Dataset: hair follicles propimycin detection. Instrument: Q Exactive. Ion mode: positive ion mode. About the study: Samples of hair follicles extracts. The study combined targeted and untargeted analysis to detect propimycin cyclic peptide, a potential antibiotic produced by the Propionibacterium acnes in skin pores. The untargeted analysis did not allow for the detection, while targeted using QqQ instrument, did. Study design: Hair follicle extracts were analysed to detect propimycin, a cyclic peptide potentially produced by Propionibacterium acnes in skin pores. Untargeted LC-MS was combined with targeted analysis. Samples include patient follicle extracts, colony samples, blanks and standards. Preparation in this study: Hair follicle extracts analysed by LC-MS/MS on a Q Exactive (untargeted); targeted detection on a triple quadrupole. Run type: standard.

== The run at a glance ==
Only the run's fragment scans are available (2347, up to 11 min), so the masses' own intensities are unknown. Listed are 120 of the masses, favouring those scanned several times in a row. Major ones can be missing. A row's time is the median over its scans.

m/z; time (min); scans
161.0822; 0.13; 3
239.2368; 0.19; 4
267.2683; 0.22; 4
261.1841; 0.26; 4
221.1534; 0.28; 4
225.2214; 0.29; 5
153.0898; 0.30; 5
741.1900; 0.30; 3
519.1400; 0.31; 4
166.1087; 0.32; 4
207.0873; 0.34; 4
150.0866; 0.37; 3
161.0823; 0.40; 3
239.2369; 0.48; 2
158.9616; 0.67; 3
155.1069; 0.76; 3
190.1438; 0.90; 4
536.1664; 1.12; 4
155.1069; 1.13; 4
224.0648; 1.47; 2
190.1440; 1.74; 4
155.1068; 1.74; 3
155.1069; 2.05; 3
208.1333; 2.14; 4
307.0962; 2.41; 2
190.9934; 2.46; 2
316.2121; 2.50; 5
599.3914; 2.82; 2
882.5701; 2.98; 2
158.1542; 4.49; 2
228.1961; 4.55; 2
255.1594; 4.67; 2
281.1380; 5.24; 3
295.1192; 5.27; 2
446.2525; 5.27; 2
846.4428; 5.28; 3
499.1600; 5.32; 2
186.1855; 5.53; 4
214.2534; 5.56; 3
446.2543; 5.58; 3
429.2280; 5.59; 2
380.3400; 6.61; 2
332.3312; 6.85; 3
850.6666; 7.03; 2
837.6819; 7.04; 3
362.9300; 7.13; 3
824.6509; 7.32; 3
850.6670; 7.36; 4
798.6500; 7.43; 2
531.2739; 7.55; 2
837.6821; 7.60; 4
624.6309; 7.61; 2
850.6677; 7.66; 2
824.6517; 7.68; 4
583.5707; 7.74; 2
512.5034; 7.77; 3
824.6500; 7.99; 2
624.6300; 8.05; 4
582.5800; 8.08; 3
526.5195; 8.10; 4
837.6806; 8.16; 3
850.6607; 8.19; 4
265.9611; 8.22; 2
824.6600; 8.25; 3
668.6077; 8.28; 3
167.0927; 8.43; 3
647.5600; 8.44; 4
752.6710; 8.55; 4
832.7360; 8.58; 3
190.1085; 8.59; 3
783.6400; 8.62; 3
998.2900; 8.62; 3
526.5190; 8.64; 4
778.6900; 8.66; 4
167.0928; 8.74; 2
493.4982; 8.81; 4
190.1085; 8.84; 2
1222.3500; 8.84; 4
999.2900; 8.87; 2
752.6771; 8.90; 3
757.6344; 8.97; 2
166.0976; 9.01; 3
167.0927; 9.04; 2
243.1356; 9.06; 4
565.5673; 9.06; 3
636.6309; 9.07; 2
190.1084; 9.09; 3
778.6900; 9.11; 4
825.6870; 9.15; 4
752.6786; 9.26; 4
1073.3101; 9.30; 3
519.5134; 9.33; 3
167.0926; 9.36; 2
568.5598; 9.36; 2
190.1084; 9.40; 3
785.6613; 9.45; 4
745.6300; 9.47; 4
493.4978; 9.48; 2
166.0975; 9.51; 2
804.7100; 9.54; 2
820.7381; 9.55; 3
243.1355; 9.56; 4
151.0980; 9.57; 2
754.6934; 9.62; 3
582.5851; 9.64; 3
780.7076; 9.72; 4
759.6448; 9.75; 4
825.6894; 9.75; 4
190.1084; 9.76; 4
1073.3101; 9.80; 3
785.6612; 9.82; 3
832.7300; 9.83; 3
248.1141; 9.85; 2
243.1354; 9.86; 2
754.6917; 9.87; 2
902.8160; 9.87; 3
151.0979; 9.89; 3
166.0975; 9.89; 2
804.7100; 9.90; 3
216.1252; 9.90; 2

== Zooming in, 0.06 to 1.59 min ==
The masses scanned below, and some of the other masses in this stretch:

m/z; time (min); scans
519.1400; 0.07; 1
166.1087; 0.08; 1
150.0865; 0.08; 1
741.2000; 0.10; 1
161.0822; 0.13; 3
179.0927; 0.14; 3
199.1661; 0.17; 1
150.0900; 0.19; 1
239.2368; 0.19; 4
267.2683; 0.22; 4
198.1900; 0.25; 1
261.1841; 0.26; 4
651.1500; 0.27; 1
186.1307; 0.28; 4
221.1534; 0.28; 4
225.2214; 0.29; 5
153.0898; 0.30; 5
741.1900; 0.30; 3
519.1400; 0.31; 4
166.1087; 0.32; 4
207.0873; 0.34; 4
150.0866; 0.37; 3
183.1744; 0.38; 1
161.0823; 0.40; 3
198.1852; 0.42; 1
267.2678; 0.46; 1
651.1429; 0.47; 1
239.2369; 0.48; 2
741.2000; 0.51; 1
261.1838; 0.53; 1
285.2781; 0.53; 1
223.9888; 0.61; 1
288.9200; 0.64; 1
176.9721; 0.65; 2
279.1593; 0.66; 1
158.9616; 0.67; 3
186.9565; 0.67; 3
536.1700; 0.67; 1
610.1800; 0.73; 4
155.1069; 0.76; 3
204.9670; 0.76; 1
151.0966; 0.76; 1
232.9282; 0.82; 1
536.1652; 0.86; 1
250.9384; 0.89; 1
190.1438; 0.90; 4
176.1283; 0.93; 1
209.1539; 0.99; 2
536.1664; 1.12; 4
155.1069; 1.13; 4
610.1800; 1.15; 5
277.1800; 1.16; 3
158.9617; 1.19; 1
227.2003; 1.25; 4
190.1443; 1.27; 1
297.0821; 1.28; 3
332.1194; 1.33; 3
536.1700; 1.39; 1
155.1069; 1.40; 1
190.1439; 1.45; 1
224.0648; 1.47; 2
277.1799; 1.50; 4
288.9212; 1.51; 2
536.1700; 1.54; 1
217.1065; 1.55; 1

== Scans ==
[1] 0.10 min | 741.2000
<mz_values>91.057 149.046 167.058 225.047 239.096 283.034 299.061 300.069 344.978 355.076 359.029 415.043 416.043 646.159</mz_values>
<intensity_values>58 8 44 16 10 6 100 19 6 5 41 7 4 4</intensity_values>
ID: Likely siloxane background ion. Confidence 0.95.

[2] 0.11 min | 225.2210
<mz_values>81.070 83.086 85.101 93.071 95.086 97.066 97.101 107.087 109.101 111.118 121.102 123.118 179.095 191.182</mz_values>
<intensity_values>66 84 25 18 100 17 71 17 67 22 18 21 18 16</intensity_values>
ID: The ion is C15H29O+. Confidence 0.99.
Annotated peaks: 123.118: C9H15+; 121.102: C9H13+; 111.118: C8H15+; 109.101: C8H13+; 107.087: C8H11+; 97.101: C7H13+; 97.066: C6H9O+; 95.086: C7H11+; 93.071: C7H9+; 85.101: C6H13+; 83.086: C6H11+; 81.070: C6H9+

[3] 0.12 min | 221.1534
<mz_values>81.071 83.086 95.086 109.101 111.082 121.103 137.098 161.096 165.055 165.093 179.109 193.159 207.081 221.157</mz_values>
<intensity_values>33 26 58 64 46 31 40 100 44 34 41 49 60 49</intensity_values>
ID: The ion is C14H21O2+. Confidence 0.96.
Candidates for C14H20O2 [M+H]+, with the chance of each: 3,5-Di-tert-butyl-o-benzoquinone, CC(C)(C)C1=CC(=O)C(=O)C(C(C)(C)C)=C1 (21%); something else (79%)
Annotated peaks: 193.159: C13H21O+; 161.096: C11H13O+; 121.103: C9H13+; 111.082: C7H11O+; 109.101: C8H13+; 95.086: C7H11+; 83.086: C6H11+; 81.071: C6H9+

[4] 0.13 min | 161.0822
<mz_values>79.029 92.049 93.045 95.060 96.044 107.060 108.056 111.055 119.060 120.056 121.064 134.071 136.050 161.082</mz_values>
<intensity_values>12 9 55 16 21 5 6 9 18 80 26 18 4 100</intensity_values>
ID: The ion is C8H9N4+. Confidence 1.00.
Annotated peaks: 161.082: C8H9N4+ (precursor); 134.071: C7H8N3+; 120.056: C6H6N3+; 119.060: C7H7N2+; 108.056: C5H6N3+; 107.060: C6H7N2+; 95.060: C5H7N2+; 93.045: C5H5N2+; 92.049: C6H6N+; 79.029: C4H3N2+

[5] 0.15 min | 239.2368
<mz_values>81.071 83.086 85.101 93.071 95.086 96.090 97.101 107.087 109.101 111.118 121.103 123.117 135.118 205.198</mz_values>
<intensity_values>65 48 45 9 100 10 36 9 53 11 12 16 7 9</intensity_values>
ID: The ion is C16H31O+. Confidence 1.00. Likely class: Fatty Acyls.
Annotated peaks: 123.117: C9H15+; 111.118: C8H15+; 109.101: C8H13+; 107.087: C8H11+; 97.101: C7H13+; 95.086: C7H11+; 93.071: C7H9+; 85.101: C6H13+; 83.086: C6H11+; 81.071: C6H9+

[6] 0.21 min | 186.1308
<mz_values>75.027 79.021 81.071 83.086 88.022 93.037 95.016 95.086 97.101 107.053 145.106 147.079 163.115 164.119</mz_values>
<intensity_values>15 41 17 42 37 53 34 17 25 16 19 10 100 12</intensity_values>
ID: By mass alone: 97.101 C7H13+, 95.086 C7H11+, 83.086 C6H11+, 81.071 C6H9+. No formula scored well. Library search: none.

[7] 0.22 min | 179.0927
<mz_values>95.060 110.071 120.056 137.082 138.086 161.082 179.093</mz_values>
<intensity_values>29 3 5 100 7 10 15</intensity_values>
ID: Likely formula C8H10N4O ([M+H]+, ion C8H11N4O+). Confidence 0.91.
Annotated peaks: 179.093: C8H11N4O+ (precursor); 161.082: C8H9N4+; 137.082: C6H9N4+; 120.056: C6H6N3+; 95.060: C5H7N2+

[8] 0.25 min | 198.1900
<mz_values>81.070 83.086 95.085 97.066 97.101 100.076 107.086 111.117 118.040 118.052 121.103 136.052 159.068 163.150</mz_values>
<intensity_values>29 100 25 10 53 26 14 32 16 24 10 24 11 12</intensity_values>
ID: No formula scored well. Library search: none.

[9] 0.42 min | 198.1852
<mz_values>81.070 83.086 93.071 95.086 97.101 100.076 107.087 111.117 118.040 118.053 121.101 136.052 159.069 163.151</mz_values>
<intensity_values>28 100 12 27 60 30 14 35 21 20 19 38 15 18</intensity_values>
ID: The ion is C12H24NO+. Confidence 0.99.
Candidates for C12H25NO2 [M+H-H2O]+, with the chance of each: 3-hydroxydodecanamide, CCCCCCCCCC(O)CC(N)=O (21%); something else (79%)
Annotated peaks: 121.101: C9H13+; 111.117: C8H15+; 107.087: C8H11+; 100.076: C5H10NO+; 97.101: C7H13+; 95.086: C7H11+; 93.071: C7H9+; 83.086: C6H11+; 81.070: C6H9+

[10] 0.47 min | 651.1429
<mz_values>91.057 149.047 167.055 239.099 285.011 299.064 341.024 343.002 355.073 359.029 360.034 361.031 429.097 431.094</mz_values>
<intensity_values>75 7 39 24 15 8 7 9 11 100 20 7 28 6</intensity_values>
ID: Likely siloxane background ion. Confidence 0.95.

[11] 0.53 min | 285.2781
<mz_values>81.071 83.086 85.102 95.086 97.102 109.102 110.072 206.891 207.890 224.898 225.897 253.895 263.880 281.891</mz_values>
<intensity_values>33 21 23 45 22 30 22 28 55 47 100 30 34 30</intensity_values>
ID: Tentative composition C18H37O2+. Much of the strong signal is not assigned to this ion.

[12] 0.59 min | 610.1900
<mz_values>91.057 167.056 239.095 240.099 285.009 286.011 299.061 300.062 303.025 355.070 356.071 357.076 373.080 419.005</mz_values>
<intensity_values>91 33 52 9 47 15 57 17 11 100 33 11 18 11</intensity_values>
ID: Likely siloxane background ion. Confidence 0.95.

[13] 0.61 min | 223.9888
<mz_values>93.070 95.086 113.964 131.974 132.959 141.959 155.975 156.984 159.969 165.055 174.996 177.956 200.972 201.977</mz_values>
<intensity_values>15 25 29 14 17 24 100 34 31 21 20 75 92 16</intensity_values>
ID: Likely inorganic or metal-containing ion. Confidence 0.80.

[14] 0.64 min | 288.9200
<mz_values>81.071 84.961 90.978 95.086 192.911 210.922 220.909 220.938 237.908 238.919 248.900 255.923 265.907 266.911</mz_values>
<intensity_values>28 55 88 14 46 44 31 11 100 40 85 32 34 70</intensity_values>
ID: Likely inorganic or metal-containing ion. Confidence 0.80.

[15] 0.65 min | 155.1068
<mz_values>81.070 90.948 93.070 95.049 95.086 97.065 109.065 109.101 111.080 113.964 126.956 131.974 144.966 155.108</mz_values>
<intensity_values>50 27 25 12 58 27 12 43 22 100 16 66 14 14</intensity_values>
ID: Likely formula C9H14O2 ([M+H]+, ion C9H15O2+). Confidence 0.82.
Candidates for C9H14O2 [M+H]+, with the chance of each: 4-Oxo-2-nonenal, CCCCCC(=O)C=CC=O (12%); 5-pentyl-3H-furan-2-one, CCCCCC1=CCC(=O)O1 (10%); 2-propan-2-ylcyclohexane-1,4-dione, CC(C)C1CC(=O)CCC1=O (3%); something else (75%)
Annotated peaks: 155.108: C9H15O2+ (precursor); 111.080: C7H11O+; 109.101: C8H13+; 109.065: C7H9O+; 97.065: C6H9O+; 95.086: C7H11+; 95.049: C6H7O+; 93.070: C7H9+; 81.070: C6H9+

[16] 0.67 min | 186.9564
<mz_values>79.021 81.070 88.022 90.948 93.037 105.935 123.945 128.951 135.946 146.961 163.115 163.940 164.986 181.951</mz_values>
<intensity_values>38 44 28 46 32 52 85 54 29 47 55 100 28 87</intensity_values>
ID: Likely inorganic or metal-containing ion. A better scan would help confirm this. Confidence 0.78.

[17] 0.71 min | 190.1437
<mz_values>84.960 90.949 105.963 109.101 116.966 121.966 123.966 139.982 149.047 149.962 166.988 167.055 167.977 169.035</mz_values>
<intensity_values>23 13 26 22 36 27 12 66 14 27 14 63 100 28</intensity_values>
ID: Likely formula C9H16O3 ([M+NH4]+, ion C9H20NO3+). Much of the strong signal is not assigned to this ion.

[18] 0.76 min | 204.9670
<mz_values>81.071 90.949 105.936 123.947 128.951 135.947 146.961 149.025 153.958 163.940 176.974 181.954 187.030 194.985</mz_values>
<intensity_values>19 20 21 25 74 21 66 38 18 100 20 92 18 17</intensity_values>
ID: Likely inorganic or metal-containing ion. Confidence 0.80.

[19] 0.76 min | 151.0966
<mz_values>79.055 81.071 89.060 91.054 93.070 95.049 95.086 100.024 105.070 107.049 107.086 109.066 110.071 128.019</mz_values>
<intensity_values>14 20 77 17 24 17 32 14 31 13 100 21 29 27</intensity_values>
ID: The ion is C6H15O4+. A better scan would help confirm this. Much of the strong signal is not assigned to this ion.

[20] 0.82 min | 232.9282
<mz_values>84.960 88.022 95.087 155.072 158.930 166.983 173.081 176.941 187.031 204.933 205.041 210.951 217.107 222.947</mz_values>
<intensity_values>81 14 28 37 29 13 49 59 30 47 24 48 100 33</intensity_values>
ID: Likely inorganic or metal-containing ion. Confidence 0.80.

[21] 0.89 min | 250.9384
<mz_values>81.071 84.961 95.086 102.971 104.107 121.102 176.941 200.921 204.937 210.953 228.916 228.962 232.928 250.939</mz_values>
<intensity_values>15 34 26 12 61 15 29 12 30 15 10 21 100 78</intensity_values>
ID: Precursor loses H2O to 232.928. No formula scored well. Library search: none.

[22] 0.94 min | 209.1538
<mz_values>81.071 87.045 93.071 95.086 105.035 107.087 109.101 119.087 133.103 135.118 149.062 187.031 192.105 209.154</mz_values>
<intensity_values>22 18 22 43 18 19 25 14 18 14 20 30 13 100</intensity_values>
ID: By mass alone: 109.101 C8H13+, 107.087 C8H11+, 95.086 C7H11+, 93.071 C7H9+, 87.045 C4H7O2+, 81.071 C6H9+. No formula scored well. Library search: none.

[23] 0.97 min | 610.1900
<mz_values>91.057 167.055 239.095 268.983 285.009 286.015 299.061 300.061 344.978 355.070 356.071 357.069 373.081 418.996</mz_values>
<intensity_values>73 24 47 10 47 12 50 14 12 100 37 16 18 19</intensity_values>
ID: Likely siloxane background ion. Confidence 0.95.

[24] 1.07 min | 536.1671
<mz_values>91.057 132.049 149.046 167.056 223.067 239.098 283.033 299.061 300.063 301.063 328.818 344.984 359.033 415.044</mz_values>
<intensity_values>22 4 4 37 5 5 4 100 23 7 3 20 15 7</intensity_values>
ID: Likely siloxane background ion. Confidence 0.95.

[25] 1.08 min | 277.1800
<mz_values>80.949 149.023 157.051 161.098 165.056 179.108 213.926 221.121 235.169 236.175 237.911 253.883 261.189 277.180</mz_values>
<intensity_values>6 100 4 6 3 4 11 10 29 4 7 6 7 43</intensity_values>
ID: Tentative composition C17H25O3+. Confidence 0.81.
Annotated peaks: 277.180: C17H25O3+ (precursor); 235.169: C15H23O2+; 149.023: C8H5O3+

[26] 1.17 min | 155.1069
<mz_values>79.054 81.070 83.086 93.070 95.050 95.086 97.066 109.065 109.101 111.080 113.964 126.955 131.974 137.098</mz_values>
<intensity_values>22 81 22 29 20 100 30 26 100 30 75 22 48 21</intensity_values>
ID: Precursor loses CH2O2 to 109.101, C2H6O to 109.065, C2H4O2 to 95.086. By mass alone: 109.101 C8H13+, 97.066 C6H9O+, 95.086 C7H11+, 95.050 C6H7O+, 93.070 C7H9+, 83.086 C6H11+, 81.070 C6H9+, 79.054 C6H7+. No formula scored well. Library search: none.

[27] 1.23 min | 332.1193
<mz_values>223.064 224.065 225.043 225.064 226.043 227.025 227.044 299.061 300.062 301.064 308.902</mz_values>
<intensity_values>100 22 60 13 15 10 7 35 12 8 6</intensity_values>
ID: Likely siloxane background ion. Confidence 0.95.

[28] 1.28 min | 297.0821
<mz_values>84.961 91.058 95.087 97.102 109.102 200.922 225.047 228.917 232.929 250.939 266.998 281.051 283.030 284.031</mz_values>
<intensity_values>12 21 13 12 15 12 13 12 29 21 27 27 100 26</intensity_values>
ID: By mass alone: 109.102 C8H13+, 97.102 C7H13+, 95.087 C7H11+. No formula scored well. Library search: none.

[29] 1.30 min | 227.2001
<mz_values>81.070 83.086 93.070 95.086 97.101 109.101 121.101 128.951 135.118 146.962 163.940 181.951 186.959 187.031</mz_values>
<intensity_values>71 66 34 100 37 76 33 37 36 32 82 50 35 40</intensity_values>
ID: Likely formula C14H26O2 ([M+H]+, ion C14H27O2+). Confidence 0.80.
Annotated peaks: 121.101: C9H13+; 109.101: C8H13+; 97.101: C7H13+; 95.086: C7H11+; 93.070: C7H9+; 83.086: C6H11+; 81.070: C6H9+

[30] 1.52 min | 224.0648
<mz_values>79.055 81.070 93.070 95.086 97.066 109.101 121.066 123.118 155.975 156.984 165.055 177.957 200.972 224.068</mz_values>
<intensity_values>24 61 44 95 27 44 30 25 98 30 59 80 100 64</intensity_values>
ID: No formula scored well. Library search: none.

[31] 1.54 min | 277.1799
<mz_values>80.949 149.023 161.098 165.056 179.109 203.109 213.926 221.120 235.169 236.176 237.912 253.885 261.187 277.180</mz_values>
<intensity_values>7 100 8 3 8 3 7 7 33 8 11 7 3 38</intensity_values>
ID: Tentative composition C17H25O3+. Confidence 0.81.
Annotated peaks: 277.180: C17H25O3+ (precursor); 235.169: C15H23O2+; 149.023: C8H5O3+

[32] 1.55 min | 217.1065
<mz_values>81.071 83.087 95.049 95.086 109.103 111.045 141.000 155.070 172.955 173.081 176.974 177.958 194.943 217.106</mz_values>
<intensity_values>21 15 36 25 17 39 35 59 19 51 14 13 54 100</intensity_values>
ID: Tentatively Lactone G (AA-DEG), O=C1CCCCC(=O)OCCOCCO1 (C10H16O5, [M+H]+). A better scan would help confirm this. Confidence 0.58.
Candidates for C10H16O5 [M+H]+, with the chance of each: Lactone G (AA-DEG), O=C1CCCCC(=O)OCCOCCO1 (58%); something else (42%)
Annotated peaks: 217.106: C10H17O5+ (precursor); 173.081: C8H13O4+; 155.070: C8H11O3+; 111.045: C6H7O2+; 109.103: C8H13+; 95.086: C7H11+; 95.049: C6H7O+; 83.087: C6H11+; 81.071: C6H9+

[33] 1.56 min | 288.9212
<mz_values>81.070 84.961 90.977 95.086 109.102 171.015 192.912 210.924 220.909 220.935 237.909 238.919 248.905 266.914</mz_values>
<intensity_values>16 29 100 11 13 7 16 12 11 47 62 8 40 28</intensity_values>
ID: Likely inorganic or metal-containing ion. Confidence 0.80.

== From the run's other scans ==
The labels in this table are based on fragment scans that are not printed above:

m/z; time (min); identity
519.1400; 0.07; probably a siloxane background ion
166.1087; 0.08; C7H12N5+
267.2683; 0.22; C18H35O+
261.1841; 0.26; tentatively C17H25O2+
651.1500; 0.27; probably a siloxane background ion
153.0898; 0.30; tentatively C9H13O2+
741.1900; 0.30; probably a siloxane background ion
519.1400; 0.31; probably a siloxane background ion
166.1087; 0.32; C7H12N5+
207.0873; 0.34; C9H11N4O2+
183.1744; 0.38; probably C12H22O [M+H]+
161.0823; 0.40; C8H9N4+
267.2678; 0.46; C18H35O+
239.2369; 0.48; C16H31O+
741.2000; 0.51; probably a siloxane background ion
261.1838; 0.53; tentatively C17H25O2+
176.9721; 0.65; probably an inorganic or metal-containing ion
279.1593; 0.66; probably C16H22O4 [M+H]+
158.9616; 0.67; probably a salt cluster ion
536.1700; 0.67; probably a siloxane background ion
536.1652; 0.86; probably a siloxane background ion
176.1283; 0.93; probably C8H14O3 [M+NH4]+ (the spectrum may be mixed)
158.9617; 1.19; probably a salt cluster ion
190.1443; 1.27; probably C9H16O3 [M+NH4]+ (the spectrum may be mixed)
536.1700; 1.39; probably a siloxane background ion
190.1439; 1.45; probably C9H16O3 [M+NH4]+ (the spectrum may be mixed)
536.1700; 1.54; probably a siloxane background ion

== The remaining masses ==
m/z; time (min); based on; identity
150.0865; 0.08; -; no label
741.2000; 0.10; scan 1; probably a siloxane background ion
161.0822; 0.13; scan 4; C8H9N4+
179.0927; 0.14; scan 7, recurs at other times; probably C8H10N4O [M+H]+ (perhaps background, or a peak's tail)
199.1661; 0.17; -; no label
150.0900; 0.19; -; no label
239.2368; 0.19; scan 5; C16H31O+
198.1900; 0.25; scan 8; no label
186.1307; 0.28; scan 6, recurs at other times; no label (perhaps background, or a peak's tail)
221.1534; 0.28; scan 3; C14H21O2+
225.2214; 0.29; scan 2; C15H29O+
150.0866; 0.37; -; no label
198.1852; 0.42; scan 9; C12H24NO+
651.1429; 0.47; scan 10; probably a siloxane background ion
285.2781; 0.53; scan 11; tentatively C18H37O2+ (the spectrum may be mixed)
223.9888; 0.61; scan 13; probably an inorganic or metal-containing ion
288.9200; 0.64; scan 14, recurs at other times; probably an inorganic or metal-containing ion (perhaps background, or a peak's tail)
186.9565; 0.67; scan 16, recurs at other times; probably an inorganic or metal-containing ion (perhaps background, or a peak's tail)
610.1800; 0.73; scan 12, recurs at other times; probably a siloxane background ion (perhaps background, or a peak's tail)
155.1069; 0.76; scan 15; probably C9H14O2 [M+H]+
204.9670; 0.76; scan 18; probably an inorganic or metal-containing ion
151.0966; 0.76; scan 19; probably C6H15O4+ (the spectrum may be mixed)
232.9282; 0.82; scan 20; probably an inorganic or metal-containing ion
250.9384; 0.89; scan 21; no label
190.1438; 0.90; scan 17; probably C9H16O3 [M+NH4]+ (the spectrum may be mixed)
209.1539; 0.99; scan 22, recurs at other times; no label (perhaps background, or a peak's tail)
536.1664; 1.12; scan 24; probably a siloxane background ion
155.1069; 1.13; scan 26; no label
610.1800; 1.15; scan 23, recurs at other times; probably a siloxane background ion (perhaps background, or a peak's tail)
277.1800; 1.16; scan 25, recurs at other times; tentatively C17H25O3+ (perhaps background, or a peak's tail)
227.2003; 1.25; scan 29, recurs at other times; probably C14H26O2 [M+H]+ (perhaps background, or a peak's tail)
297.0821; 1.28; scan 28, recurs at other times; no label (perhaps background, or a peak's tail)
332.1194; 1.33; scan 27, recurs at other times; probably a siloxane background ion (perhaps background, or a peak's tail)
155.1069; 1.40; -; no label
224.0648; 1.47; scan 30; no label
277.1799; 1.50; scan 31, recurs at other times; tentatively C17H25O3+ (perhaps background, or a peak's tail)
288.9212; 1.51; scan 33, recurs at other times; probably an inorganic or metal-containing ion (perhaps background, or a peak's tail)
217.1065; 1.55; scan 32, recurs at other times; tentatively Lactone G (AA-DEG), C10H16O5 [M+H]+, usually a lab contaminant (perhaps background, or a peak's tail)